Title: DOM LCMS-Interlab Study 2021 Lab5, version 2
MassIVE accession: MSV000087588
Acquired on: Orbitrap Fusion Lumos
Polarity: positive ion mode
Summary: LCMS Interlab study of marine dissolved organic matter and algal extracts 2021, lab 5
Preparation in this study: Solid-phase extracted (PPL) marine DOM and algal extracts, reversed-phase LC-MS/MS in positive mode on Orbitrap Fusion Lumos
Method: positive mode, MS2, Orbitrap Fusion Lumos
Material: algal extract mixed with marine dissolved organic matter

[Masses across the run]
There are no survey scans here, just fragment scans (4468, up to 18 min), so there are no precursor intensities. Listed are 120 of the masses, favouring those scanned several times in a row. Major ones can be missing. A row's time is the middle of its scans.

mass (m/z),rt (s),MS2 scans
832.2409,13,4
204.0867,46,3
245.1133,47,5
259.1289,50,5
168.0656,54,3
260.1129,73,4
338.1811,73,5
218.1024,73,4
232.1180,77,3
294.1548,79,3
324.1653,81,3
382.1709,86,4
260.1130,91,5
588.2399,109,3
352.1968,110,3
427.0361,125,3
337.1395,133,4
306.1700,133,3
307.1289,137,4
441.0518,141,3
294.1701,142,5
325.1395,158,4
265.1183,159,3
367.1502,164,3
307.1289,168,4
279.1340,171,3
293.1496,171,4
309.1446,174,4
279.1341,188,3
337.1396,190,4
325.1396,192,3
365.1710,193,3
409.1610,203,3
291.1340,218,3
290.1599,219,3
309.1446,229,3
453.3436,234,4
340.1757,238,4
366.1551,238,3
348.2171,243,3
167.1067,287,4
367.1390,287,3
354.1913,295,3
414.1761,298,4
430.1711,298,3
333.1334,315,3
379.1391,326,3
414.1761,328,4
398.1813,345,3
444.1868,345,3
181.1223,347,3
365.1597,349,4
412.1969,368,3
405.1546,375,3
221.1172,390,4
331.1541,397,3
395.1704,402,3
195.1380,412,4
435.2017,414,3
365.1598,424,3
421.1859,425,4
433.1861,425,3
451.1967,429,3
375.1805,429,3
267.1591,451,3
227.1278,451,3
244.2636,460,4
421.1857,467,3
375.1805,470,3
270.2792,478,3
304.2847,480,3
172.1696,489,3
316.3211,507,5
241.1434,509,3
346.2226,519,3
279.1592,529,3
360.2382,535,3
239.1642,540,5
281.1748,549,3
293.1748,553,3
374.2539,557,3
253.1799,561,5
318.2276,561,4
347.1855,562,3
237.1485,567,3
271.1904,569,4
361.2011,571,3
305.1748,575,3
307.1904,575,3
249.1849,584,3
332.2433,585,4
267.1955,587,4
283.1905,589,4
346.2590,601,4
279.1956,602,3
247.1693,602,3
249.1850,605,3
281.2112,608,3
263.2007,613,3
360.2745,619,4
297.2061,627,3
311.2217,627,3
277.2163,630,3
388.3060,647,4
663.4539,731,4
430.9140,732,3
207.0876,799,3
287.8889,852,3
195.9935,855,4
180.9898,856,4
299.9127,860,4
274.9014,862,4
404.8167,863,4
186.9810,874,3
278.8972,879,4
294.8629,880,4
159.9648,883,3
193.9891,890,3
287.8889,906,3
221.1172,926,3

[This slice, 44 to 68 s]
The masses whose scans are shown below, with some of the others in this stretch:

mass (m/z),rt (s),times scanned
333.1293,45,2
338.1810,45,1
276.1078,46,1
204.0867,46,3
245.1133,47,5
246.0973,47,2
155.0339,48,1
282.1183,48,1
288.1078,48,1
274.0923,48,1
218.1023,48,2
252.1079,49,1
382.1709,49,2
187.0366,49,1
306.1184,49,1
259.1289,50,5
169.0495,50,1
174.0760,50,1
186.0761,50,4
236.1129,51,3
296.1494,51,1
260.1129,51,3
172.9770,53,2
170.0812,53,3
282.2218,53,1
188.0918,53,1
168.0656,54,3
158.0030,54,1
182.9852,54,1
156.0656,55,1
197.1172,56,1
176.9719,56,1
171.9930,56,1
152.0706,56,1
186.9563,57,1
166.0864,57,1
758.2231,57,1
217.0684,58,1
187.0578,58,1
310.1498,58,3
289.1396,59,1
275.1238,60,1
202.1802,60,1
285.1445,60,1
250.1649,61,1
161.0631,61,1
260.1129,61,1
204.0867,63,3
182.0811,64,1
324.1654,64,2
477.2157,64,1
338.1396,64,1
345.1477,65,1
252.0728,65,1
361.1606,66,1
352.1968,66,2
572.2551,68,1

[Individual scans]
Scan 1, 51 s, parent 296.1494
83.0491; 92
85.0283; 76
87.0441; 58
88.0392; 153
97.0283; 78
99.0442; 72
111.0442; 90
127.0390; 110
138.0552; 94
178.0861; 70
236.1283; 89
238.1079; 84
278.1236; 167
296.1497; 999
Tentative composition C15H22NO5+.
Assigned peaks: 83.0491 = C5H7O+; 85.0283 = C4H5O2+; 87.0441 = C4H7O2+; 88.0392 = C3H6NO2+; 97.0283 = C5H5O2+ (C10H17NO3 lost); 99.0442 = C5H7O2+ (C10H15NO3 lost); 111.0442 = C6H7O2+ (C9H15NO3 lost); 127.0390 = C6H7O3+ (C9H15NO2 lost); 138.0552 = C7H8NO2+ (C8H14O3 lost); 178.0861 = C10H12NO2+ (C5H10O3 lost); 236.1283 = C13H18NO3+ (C2H4O2 lost); 296.1497 = precursor

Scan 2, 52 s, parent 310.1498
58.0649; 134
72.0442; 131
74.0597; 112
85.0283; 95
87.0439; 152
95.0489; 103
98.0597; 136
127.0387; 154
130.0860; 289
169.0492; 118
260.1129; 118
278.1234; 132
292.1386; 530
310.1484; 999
Composition C12H24NO8+; not identified further.
Assigned peaks: 58.0649 = C3H8N+; 72.0442 = C3H6NO+; 74.0597 = C3H8NO+; 85.0283 = C4H5O2+; 87.0439 = C4H7O2+; 95.0489 = C6H7O+; 98.0597 = C5H8NO+; 127.0387 = C6H7O3+; 130.0860 = C6H12NO2+ (C6H12O6 lost); 169.0492 = C8H9O4+; 260.1129 = C11H18NO6+; 278.1234 = C11H20NO7+ (CH4O lost); 292.1386 = C12H22NO7+ (H2O lost); 310.1484 = precursor

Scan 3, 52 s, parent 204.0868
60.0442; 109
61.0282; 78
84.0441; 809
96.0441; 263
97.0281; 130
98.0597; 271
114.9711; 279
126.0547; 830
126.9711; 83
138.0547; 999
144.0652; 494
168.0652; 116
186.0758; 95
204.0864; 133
Composition C8H14NO5+; not identified further. Likely class: Organooxygen compounds. May be an in-source fragment.
Assigned peaks: 60.0442 = C2H6NO+ (C6H8O4 lost); 61.0282 = C2H5O2+ (C6H9NO3 lost); 84.0441 = C4H6NO+ (C4H8O4 lost); 96.0441 = C5H6NO+ (C3H8O4 lost); 97.0281 = C5H5O2+ (C3H9NO3 lost); 98.0597 = C5H8NO+ (C3H6O4 lost); 126.0547 = C6H8NO2+ (C2H6O3 lost); 138.0547 = C7H8NO2+; 144.0652 = C6H10NO3+ (C2H4O2 lost); 168.0652 = C8H10NO3+ (2 H2O lost); 186.0758 = C8H12NO4+ (H2O lost); 204.0864 = precursor

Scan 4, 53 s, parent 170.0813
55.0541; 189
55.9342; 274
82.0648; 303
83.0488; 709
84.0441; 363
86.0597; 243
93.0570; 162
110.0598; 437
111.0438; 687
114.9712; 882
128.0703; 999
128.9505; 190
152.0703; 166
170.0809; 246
Composition C8H12NO3+; not identified further.
Assigned peaks: 55.0541 = C4H7+ (C4H5NO3 lost); 82.0648 = C5H8N+ (C3H4O3 lost); 83.0488 = C5H7O+ (C3H5NO2 lost); 84.0441 = C4H6NO+ (C4H6O2 lost); 86.0597 = C4H8NO+ (C4H4O2 lost); 93.0570 = C6H7N+•; 110.0598 = C6H8NO+ (C2H4O2 lost); 111.0438 = C6H7O2+ (C2H5NO lost); 128.0703 = C6H10NO2+ (C2H2O lost); 152.0703 = C8H10NO2+ (H2O lost); 170.0809 = precursor

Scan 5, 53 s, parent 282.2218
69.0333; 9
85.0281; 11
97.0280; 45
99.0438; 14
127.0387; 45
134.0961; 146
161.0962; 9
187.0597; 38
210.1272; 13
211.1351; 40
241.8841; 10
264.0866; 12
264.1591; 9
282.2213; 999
C20H28N+; most likely C20H27N as [M+H]+. No structure assigned.
Assigned peaks: 134.0961 = C9H12N+ (C11H16 lost); 210.1272 = C15H16N+ (C5H12 lost); 211.1351 = C15H17N+•; 282.2213 = precursor

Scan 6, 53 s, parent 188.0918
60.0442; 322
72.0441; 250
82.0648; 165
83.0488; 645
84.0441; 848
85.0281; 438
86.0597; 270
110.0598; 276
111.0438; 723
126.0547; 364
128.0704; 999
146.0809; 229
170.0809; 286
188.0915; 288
Composition C8H14NO4+; not identified further. Likely class: Organooxygen compounds.
Assigned peaks: 60.0442 = C2H6NO+ (C6H8O3 lost); 72.0441 = C3H6NO+ (C5H8O3 lost); 82.0648 = C5H8N+ (C3H6O4 lost); 83.0488 = C5H7O+ (C3H7NO3 lost); 84.0441 = C4H6NO+ (C4H8O3 lost); 85.0281 = C4H5O2+ (C4H9NO2 lost); 86.0597 = C4H8NO+ (C4H6O3 lost); 110.0598 = C6H8NO+ (C2H6O3 lost); 111.0438 = C6H7O2+ (C2H7NO2 lost); 126.0547 = C6H8NO2+ (C2H6O2 lost); 128.0704 = C6H10NO2+ (C2H4O2 lost); 146.0809 = C6H12NO3+ (C2H2O lost); 170.0809 = C8H12NO3+ (H2O lost); 188.0915 = precursor

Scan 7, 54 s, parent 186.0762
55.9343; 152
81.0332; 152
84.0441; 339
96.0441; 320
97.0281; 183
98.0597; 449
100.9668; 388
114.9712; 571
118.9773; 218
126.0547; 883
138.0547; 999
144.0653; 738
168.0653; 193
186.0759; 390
Composition C8H12NO4+; not identified further. May be an in-source fragment.
Assigned peaks: 81.0332 = C5H5O+ (C3H7NO3 lost); 84.0441 = C4H6NO+ (C4H6O3 lost); 96.0441 = C5H6NO+ (C3H6O3 lost); 97.0281 = C5H5O2+ (C3H7NO2 lost); 98.0597 = C5H8NO+ (C3H4O3 lost); 126.0547 = C6H8NO2+ (C2H4O2 lost); 138.0547 = C7H8NO2+ (CH4O2 lost); 144.0653 = C6H10NO3+ (C2H2O lost); 168.0653 = C8H10NO3+ (H2O lost); 186.0759 = precursor

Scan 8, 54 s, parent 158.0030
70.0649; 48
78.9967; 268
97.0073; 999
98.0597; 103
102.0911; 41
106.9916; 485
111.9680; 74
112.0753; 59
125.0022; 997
No confident formula. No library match.

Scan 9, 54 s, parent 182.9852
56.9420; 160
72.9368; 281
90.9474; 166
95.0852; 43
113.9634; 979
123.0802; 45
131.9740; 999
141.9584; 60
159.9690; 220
Reads as inorganic or metal-containing ion. A better scan would help confirm this.

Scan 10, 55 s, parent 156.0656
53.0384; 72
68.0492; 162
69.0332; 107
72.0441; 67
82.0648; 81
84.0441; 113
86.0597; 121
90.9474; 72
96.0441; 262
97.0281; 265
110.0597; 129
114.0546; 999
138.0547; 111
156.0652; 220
Composition C7H10NO3+; not identified further.
Assigned peaks: 53.0384 = C4H5+ (C3H5NO3 lost); 68.0492 = C4H6N+ (C3H4O3 lost); 69.0332 = C4H5O+ (C3H5NO2 lost); 72.0441 = C3H6NO+ (C4H4O2 lost); 82.0648 = C5H8N+ (C2H2O3 lost); 84.0441 = C4H6NO+ (C3H4O2 lost); 86.0597 = C4H8NO+ (C3H2O2 lost); 96.0441 = C5H6NO+ (C2H4O2 lost); 97.0281 = C5H5O2+ (C2H5NO lost); 110.0597 = C6H8NO+ (CH2O2 lost); 114.0546 = C5H8NO2+ (C2H2O lost); 138.0547 = C7H8NO2+ (H2O lost); 156.0652 = precursor

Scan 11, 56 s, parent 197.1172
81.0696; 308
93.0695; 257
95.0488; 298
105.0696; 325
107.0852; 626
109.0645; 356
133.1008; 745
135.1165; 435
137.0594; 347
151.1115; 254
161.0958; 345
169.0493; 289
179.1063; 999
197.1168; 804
[M+H]+ of C11H16O3; probably Loliolide, CC1(C)CC(O)CC2(C)OC(=O)C=C12 or a near isomer. Likely class: Benzofurans.
Ranked candidates for C11H16O3 [M+H]+: Loliolide, CC1(C)CC(O)CC2(C)OC(=O)C=C12 (0.40); other (0.60)
Assigned peaks: 81.0696 = C6H9+ (C5H8O3 lost); 93.0695 = C7H9+ (C4H8O3 lost); 95.0488 = C6H7O+ (C5H10O2 lost); 105.0696 = C8H9+ (C3H8O3 lost); 107.0852 = C8H11+ (C3H6O3 lost); 109.0645 = C7H9O+ (C4H8O2 lost); 133.1008 = C10H13+ (CH2O2 + H2O lost); 135.1165 = C10H15+ (CH2O3 lost); 137.0594 = C8H9O2+ (C3H8O lost); 151.1115 = C10H15O+ (CH2O2 lost); 161.0958 = C11H13O+ (2 H2O lost); 179.1063 = C11H15O2+ (H2O lost); 197.1168 = precursor

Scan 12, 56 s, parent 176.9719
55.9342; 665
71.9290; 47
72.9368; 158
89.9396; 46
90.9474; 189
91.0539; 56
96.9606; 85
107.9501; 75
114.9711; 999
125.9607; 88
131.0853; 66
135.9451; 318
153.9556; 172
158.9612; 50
Reads as inorganic or metal-containing ion.

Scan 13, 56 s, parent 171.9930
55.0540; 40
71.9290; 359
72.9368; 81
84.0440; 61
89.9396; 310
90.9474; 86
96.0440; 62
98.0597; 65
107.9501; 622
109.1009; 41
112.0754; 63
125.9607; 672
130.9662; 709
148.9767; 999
Reads as inorganic or metal-containing ion.

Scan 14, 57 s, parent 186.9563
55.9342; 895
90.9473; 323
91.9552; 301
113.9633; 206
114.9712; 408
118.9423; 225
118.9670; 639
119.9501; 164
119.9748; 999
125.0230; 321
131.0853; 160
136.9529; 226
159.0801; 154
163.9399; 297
Reads as inorganic or metal-containing ion.

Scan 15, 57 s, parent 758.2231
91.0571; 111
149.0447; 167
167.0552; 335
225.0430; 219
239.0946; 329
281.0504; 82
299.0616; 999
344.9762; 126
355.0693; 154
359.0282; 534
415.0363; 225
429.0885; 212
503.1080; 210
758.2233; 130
Reads as siloxane background ion.

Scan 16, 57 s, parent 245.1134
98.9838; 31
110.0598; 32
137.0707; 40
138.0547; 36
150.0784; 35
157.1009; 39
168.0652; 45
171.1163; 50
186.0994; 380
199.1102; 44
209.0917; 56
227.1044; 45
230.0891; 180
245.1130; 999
C10H17N2O5+; most likely C10H16N2O5 as [M+H]+. No structure assigned. Likely class: Carboxylic acids and derivatives.
Assigned peaks: 110.0598 = C6H8NO+ (C4H9NO4 lost); 137.0707 = C7H9N2O+ (C3H8O4 lost); 138.0547 = C7H8NO2+ (C3H9NO3 lost); 168.0652 = C8H10NO3+ (C2H7NO2 lost); 209.0917 = C10H13N2O3+ (2 H2O lost); 230.0891 = C9H14N2O5+•; 245.1130 = precursor

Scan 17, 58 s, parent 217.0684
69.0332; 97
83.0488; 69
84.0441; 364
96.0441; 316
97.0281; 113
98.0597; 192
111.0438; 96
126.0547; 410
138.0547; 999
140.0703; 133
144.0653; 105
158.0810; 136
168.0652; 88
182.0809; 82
C7H14NaO6+; most likely C7H14O6 as [M+Na]+. No structure assigned. Some main peaks are unassigned, so the spectrum may be mixed.

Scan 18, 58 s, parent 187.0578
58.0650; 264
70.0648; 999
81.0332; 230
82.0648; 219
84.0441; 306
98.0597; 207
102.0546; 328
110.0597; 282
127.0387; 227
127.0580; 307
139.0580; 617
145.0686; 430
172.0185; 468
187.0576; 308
Small ions: 110.0597 C6H8NO+, 84.0441 C4H6NO+, 82.0648 C5H8N+. No confident formula. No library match.

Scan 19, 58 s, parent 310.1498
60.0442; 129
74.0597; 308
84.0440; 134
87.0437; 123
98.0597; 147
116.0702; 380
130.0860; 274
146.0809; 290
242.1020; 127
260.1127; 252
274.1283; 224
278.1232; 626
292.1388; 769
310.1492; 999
Composition C12H24NO8+; not identified further. Likely class: Organooxygen compounds.
Assigned peaks: 60.0442 = C2H6NO+; 74.0597 = C3H8NO+; 84.0440 = C4H6NO+; 87.0437 = C4H7O2+; 98.0597 = C5H8NO+; 116.0702 = C5H10NO2+ (C7H14O6 lost); 130.0860 = C6H12NO2+ (C6H12O6 lost); 146.0809 = C6H12NO3+ (C6H12O5 lost); 242.1020 = C11H16NO5+; 260.1127 = C11H18NO6+; 274.1283 = C12H20NO6+ (2 H2O lost); 278.1232 = C11H20NO7+ (CH4O lost); 292.1388 = C12H22NO7+ (H2O lost); 310.1492 = precursor

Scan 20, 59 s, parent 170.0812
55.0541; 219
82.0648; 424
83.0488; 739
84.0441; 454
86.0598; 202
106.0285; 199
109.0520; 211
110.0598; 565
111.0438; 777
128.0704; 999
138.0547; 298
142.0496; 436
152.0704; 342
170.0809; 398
Composition C8H12NO3+; not identified further.
Assigned peaks: 55.0541 = C4H7+ (C4H5NO3 lost); 82.0648 = C5H8N+ (C3H4O3 lost); 83.0488 = C5H7O+ (C3H5NO2 lost); 84.0441 = C4H6NO+ (C4H6O2 lost); 86.0598 = C4H8NO+ (C4H4O2 lost); 106.0285 = C6H4NO+; 109.0520 = C6H7NO+•; 110.0598 = C6H8NO+ (C2H4O2 lost); 111.0438 = C6H7O2+ (C2H5NO lost); 128.0704 = C6H10NO2+ (C2H2O lost); 138.0547 = C7H8NO2+ (CH4O lost); 142.0496 = C6H8NO3+ (C2H4 lost); 152.0704 = C8H10NO2+ (H2O lost); 170.0809 = precursor

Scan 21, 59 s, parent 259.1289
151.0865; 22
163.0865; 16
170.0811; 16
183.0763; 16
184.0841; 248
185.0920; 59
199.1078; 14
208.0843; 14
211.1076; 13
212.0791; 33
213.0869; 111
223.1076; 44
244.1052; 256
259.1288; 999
C11H19N2O5+; most likely C11H18N2O5 as [M+H]+. No structure assigned.
Ranked candidates for C11H18N2O5 [M+H]+: aplysiapalythine C, CN=C1CC(O)(CO)CC(NCC(=O)O)=C1OC (0.29); COC1=C(NC=C(O)CO)CC(O)(CO)CC1=N (in silico) (0.06); other (0.65)
Assigned peaks: 151.0865 = C8H11N2O+ (C3H8O4 lost); 163.0865 = C9H11N2O+; 170.0811 = C8H12NO3+ (C3H7NO2 lost); 183.0763 = C8H11N2O3+ (C3H8O2 lost); 184.0841 = C8H12N2O3+•; 185.0920 = C8H13N2O3+ (C3H6O2 lost); 199.1078 = C9H15N2O3+ (C2H4O2 lost); 211.1076 = C10H15N2O3+ (CH4O2 lost); 212.0791 = C9H12N2O4+•; 213.0869 = C9H13N2O4+ (C2H6O lost); 223.1076 = C11H15N2O3+ (2 H2O lost); 244.1052 = C10H16N2O5+•; 259.1288 = precursor

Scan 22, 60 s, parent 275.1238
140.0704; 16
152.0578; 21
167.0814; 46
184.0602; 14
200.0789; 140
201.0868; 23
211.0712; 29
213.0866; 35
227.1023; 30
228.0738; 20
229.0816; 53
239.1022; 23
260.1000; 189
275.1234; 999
C11H19N2O6+; most likely C11H18N2O6 as [M+H]+. No structure assigned.
Assigned peaks: 140.0704 = C7H10NO2+ (C4H9NO4 lost); 152.0578 = C7H8N2O2+•; 167.0814 = C8H11N2O2+ (C3H8O4 lost); 184.0602 = C8H10NO4+ (C3H9NO2 lost); 200.0789 = C8H12N2O4+•; 201.0868 = C8H13N2O4+ (C3H6O2 lost); 211.0712 = C9H11N2O4+; 213.0866 = C9H13N2O4+ (C2H6O2 lost); 227.1023 = C10H15N2O4+ (CH4O2 lost); 228.0738 = C9H12N2O5+•; 229.0816 = C9H13N2O5+ (C2H6O lost); 239.1022 = C11H15N2O4+ (2 H2O lost); 260.1000 = C10H16N2O6+•; 275.1234 = precursor

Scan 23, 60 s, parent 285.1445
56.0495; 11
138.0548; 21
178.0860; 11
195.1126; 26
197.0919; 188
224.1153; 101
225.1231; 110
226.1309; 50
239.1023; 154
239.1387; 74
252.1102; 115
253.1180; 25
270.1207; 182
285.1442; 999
[M+H]+ of C13H20N2O5, probably Palythene, CC=CNC1=C(OC)C(=NCC(=O)O)CC(O)(CO)C1. Likely class: Carboxylic acids and derivatives.
Ranked candidates for C13H20N2O5 [M+H]+: Palythene, CC=CNC1=C(OC)C(=NCC(=O)O)CC(O)(CO)C1 (0.76); other (0.24)
Assigned peaks: 56.0495 = C3H6N+; 138.0548 = C7H8NO2+ (C6H13NO3 lost); 178.0860 = C10H12NO2+ (C3H9NO3 lost); 195.1126 = C10H15N2O2+ (C3H6O3 lost); 197.0919 = C9H13N2O3+ (C4H8O2 lost); 224.1153 = C11H16N2O3+•; 225.1231 = C11H17N2O3+ (*N=C1CC(O)(CO)CC(NC=CC)=C1OC); 226.1309 = C11H18N2O3+•; 239.1023 = C11H15N2O4+ (C2H6O lost); 239.1387 = C12H19N2O3+ (CH2O2 lost); 252.1102 = C12H16N2O4+•; 253.1180 = C12H17N2O4+ (CH4O lost); 270.1207 = C12H18N2O5+•; 285.1442 = precursor

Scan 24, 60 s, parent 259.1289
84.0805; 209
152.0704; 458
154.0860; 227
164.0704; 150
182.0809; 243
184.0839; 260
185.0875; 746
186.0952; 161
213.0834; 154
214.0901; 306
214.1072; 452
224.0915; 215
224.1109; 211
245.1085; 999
Tentative composition C11H19N2O5+.
Assigned peaks: 84.0805 = C5H10N+ (C6H9NO5 lost); 152.0704 = C8H10NO2+ (C3H9NO3 lost); 154.0860 = C8H12NO2+ (C3H7NO3 lost); 164.0704 = C9H10NO2+; 182.0809 = C9H12NO3+ (C2H7NO2 lost); 184.0839 = C8H12N2O3+•; 214.1072 = C10H16NO4+ (CH3NO lost); 224.0915 = C11H14NO4+ (H2O + NH3 lost)

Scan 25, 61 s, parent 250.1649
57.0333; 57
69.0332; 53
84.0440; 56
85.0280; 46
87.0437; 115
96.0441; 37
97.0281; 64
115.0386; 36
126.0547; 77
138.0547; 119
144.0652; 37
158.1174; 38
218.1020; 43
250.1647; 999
Small ions: 158.1174 C8H16NO2+, 87.0437 C4H7O2+, 57.0333 C3H5O+. No confident formula. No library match.

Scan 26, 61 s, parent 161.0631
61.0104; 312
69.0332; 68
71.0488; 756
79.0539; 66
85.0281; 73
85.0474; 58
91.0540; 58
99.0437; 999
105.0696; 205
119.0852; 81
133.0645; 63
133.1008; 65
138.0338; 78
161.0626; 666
Candidate ion formulas, none certain: C7H13O2S+ 0.55. Assuming C7H13O2S+: peaks explained: 99.0437 C5H7O2+, 91.0540 C7H7+, 85.0281 C4H5O2+, 79.0539 C6H7+, 71.0488 C4H7O+, 69.0332 C4H5O+, 61.0104 C2H5S+. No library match.

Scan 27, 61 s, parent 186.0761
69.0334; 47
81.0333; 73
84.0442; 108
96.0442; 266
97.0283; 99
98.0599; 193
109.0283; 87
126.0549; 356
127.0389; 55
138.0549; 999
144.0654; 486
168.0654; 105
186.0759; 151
Composition C8H12NO4+; not identified further. Likely class: Organooxygen compounds. May be an in-source fragment.
Assigned peaks: 69.0334 = C4H5O+ (C4H7NO3 lost); 81.0333 = C5H5O+ (C3H7NO3 lost); 84.0442 = C4H6NO+ (C4H6O3 lost); 96.0442 = C5H6NO+ (C3H6O3 lost); 97.0283 = C5H5O2+ (C3H7NO2 lost); 98.0599 = C5H8NO+ (C3H4O3 lost); 109.0283 = C6H5O2+ (C2H7NO2 lost); 126.0549 = C6H8NO2+ (C2H4O2 lost); 127.0389 = C6H7O3+ (C2H5NO lost); 138.0549 = C7H8NO2+ (CH4O2 lost); 144.0654 = C6H10NO3+ (C2H2O lost); 168.0654 = C8H10NO3+ (H2O lost); 186.0759 = precursor

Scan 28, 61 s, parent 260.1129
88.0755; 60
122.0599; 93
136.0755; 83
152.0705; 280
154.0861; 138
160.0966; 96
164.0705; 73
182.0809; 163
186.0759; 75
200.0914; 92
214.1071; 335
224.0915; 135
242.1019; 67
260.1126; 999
Composition C11H18NO6+; not identified further. Likely class: Carboxylic acids and derivatives.
Assigned peaks: 88.0755 = C4H10NO+ (C7H8O5 lost); 122.0599 = C7H8NO+ (C4H10O5 lost); 136.0755 = C8H10NO+ (C3H8O5 lost); 152.0705 = C8H10NO2+ (C3H8O4 lost); 154.0861 = C8H12NO2+ (C3H6O4 lost); 160.0966 = C7H14NO3+ (C4H4O3 lost); 164.0705 = C9H10NO2+; 182.0809 = C9H12NO3+ (C2H6O3 lost); 186.0759 = C8H12NO4+ (C3H6O2 lost); 200.0914 = C9H14NO4+ (C2H4O2 lost); 214.1071 = C10H16NO4+ (CH2O2 lost); 224.0915 = C11H14NO4+ (2 H2O lost); 242.1019 = C11H16NO5+ (H2O lost); 260.1126 = precursor

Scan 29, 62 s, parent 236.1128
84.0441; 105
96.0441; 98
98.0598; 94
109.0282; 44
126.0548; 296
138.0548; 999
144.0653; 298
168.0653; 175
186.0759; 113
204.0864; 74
Putatively Methyl 2-acetamido-2-deoxy-beta-D-glucopyranoside (C9H17NO6, [M+H]+): COC1OC(CO)C(O)C(O)C1NC(C)=O. Belongs to Organic oxygen compounds > Organooxygen compounds.
Assigned peaks: 84.0441 = C4H6NO+ (C5H12O5 lost); 96.0441 = C5H6NO+; 126.0548 = C6H8NO2+; 138.0548 = C7H8NO2+; 144.0653 = C6H10NO3+ (C3H8O3 lost); 168.0653 = C8H10NO3+; 186.0759 = C8H12NO4+; 204.0864 = C8H14NO5+ HexNAc oxonium

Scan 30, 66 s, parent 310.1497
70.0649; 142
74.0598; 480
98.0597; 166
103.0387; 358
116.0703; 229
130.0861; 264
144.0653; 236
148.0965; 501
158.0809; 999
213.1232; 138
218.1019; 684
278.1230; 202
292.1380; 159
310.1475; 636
Composition C12H24NO8+; not identified further.
Assigned peaks: 70.0649 = C4H8N+; 74.0598 = C3H8NO+; 98.0597 = C5H8NO+; 103.0387 = C4H7O3+; 116.0703 = C5H10NO2+ (C7H14O6 lost); 130.0861 = C6H12NO2+ (C6H12O6 lost); 144.0653 = C6H10NO3+ (C6H14O5 lost); 148.0965 = C6H14NO3+ (C6H10O5 lost); 158.0809 = C7H12NO3+ (C5H12O5 lost); 218.1019 = C9H16NO5+ (C3H8O3 lost); 278.1230 = C11H20NO7+ (CH4O lost); 292.1380 = C12H22NO7+ (H2O lost); 310.1475 = precursor

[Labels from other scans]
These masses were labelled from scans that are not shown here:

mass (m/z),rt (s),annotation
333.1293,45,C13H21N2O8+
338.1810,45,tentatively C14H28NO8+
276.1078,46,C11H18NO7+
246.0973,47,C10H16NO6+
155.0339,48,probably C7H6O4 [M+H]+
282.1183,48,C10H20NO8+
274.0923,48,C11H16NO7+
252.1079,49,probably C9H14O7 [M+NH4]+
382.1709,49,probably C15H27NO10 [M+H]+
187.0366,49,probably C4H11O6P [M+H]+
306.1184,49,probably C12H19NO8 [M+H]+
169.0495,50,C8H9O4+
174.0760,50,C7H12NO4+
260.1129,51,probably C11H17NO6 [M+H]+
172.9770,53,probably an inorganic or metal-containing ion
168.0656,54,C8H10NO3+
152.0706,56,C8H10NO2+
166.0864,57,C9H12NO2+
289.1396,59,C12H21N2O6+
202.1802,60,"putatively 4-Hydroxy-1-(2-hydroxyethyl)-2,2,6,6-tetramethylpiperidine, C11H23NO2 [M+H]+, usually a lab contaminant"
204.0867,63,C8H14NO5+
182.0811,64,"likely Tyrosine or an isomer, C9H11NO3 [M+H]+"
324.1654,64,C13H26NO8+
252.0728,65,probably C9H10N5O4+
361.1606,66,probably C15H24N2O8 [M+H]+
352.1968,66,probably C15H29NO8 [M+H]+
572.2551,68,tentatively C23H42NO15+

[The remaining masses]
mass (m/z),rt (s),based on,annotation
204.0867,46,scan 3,C8H14NO5+
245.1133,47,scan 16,probably C10H16N2O5 [M+H]+
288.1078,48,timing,probably [M+H-H2O]+ of the molecule that gives 306.1184 (C12H19NO8)
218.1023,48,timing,probably [M+H-H2O]+ of the molecule that gives 236.1129 (C9H17NO6)
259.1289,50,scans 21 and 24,probably C11H18N2O5 [M+H]+
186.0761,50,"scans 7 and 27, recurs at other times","C8H12NO4+ (perhaps background, or a peak's tail)"
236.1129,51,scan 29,"putatively Methyl 2-acetamido-2-deoxy-beta-D-glucopyranoside, C9H17NO6 [M+H]+"
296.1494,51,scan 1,tentatively C15H22NO5+
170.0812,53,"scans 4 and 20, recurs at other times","C8H12NO3+ (perhaps background, or a peak's tail)"
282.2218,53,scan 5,probably C20H27N [M+H]+
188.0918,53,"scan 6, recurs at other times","C8H14NO4+ (perhaps background, or a peak's tail)"
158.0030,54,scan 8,unknown
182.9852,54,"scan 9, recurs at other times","probably an inorganic or metal-containing ion (perhaps background, or a peak's tail)"
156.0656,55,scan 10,C7H10NO3+
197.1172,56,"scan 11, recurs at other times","likely Loliolide or an isomer, C11H16O3 [M+H]+ (perhaps background, or a peak's tail)"
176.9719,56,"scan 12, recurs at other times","probably an inorganic or metal-containing ion (perhaps background, or a peak's tail)"
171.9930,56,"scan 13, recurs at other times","probably an inorganic or metal-containing ion (perhaps background, or a peak's tail)"
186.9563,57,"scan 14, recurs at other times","probably an inorganic or metal-containing ion (perhaps background, or a peak's tail)"
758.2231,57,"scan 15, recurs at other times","probably a siloxane background ion (perhaps background, or a peak's tail)"
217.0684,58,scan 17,probably C7H14O6 [M+Na]+ (the spectrum may be mixed)
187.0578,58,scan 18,unknown
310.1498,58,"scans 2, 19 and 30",C12H24NO8+
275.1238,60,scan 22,probably C11H18N2O6 [M+H]+
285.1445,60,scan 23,"likely Palythene, C13H20N2O5 [M+H]+"
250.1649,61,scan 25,unknown
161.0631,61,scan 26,unknown
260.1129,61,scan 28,C11H18NO6+
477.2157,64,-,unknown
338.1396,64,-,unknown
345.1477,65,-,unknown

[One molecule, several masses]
- At 49 s, 2 masses probably come from one molecule, C12H19NO8: 306.1184 [M+H]+ and 288.1078 [M+H-H2O]+.
- At 51 s, 2 masses probably come from one molecule, putatively Methyl 2-acetamido-2-deoxy-beta-D-glucopyranoside (C9H17NO6): 236.1129 [M+H]+ and 218.1023 [M+H-H2O]+.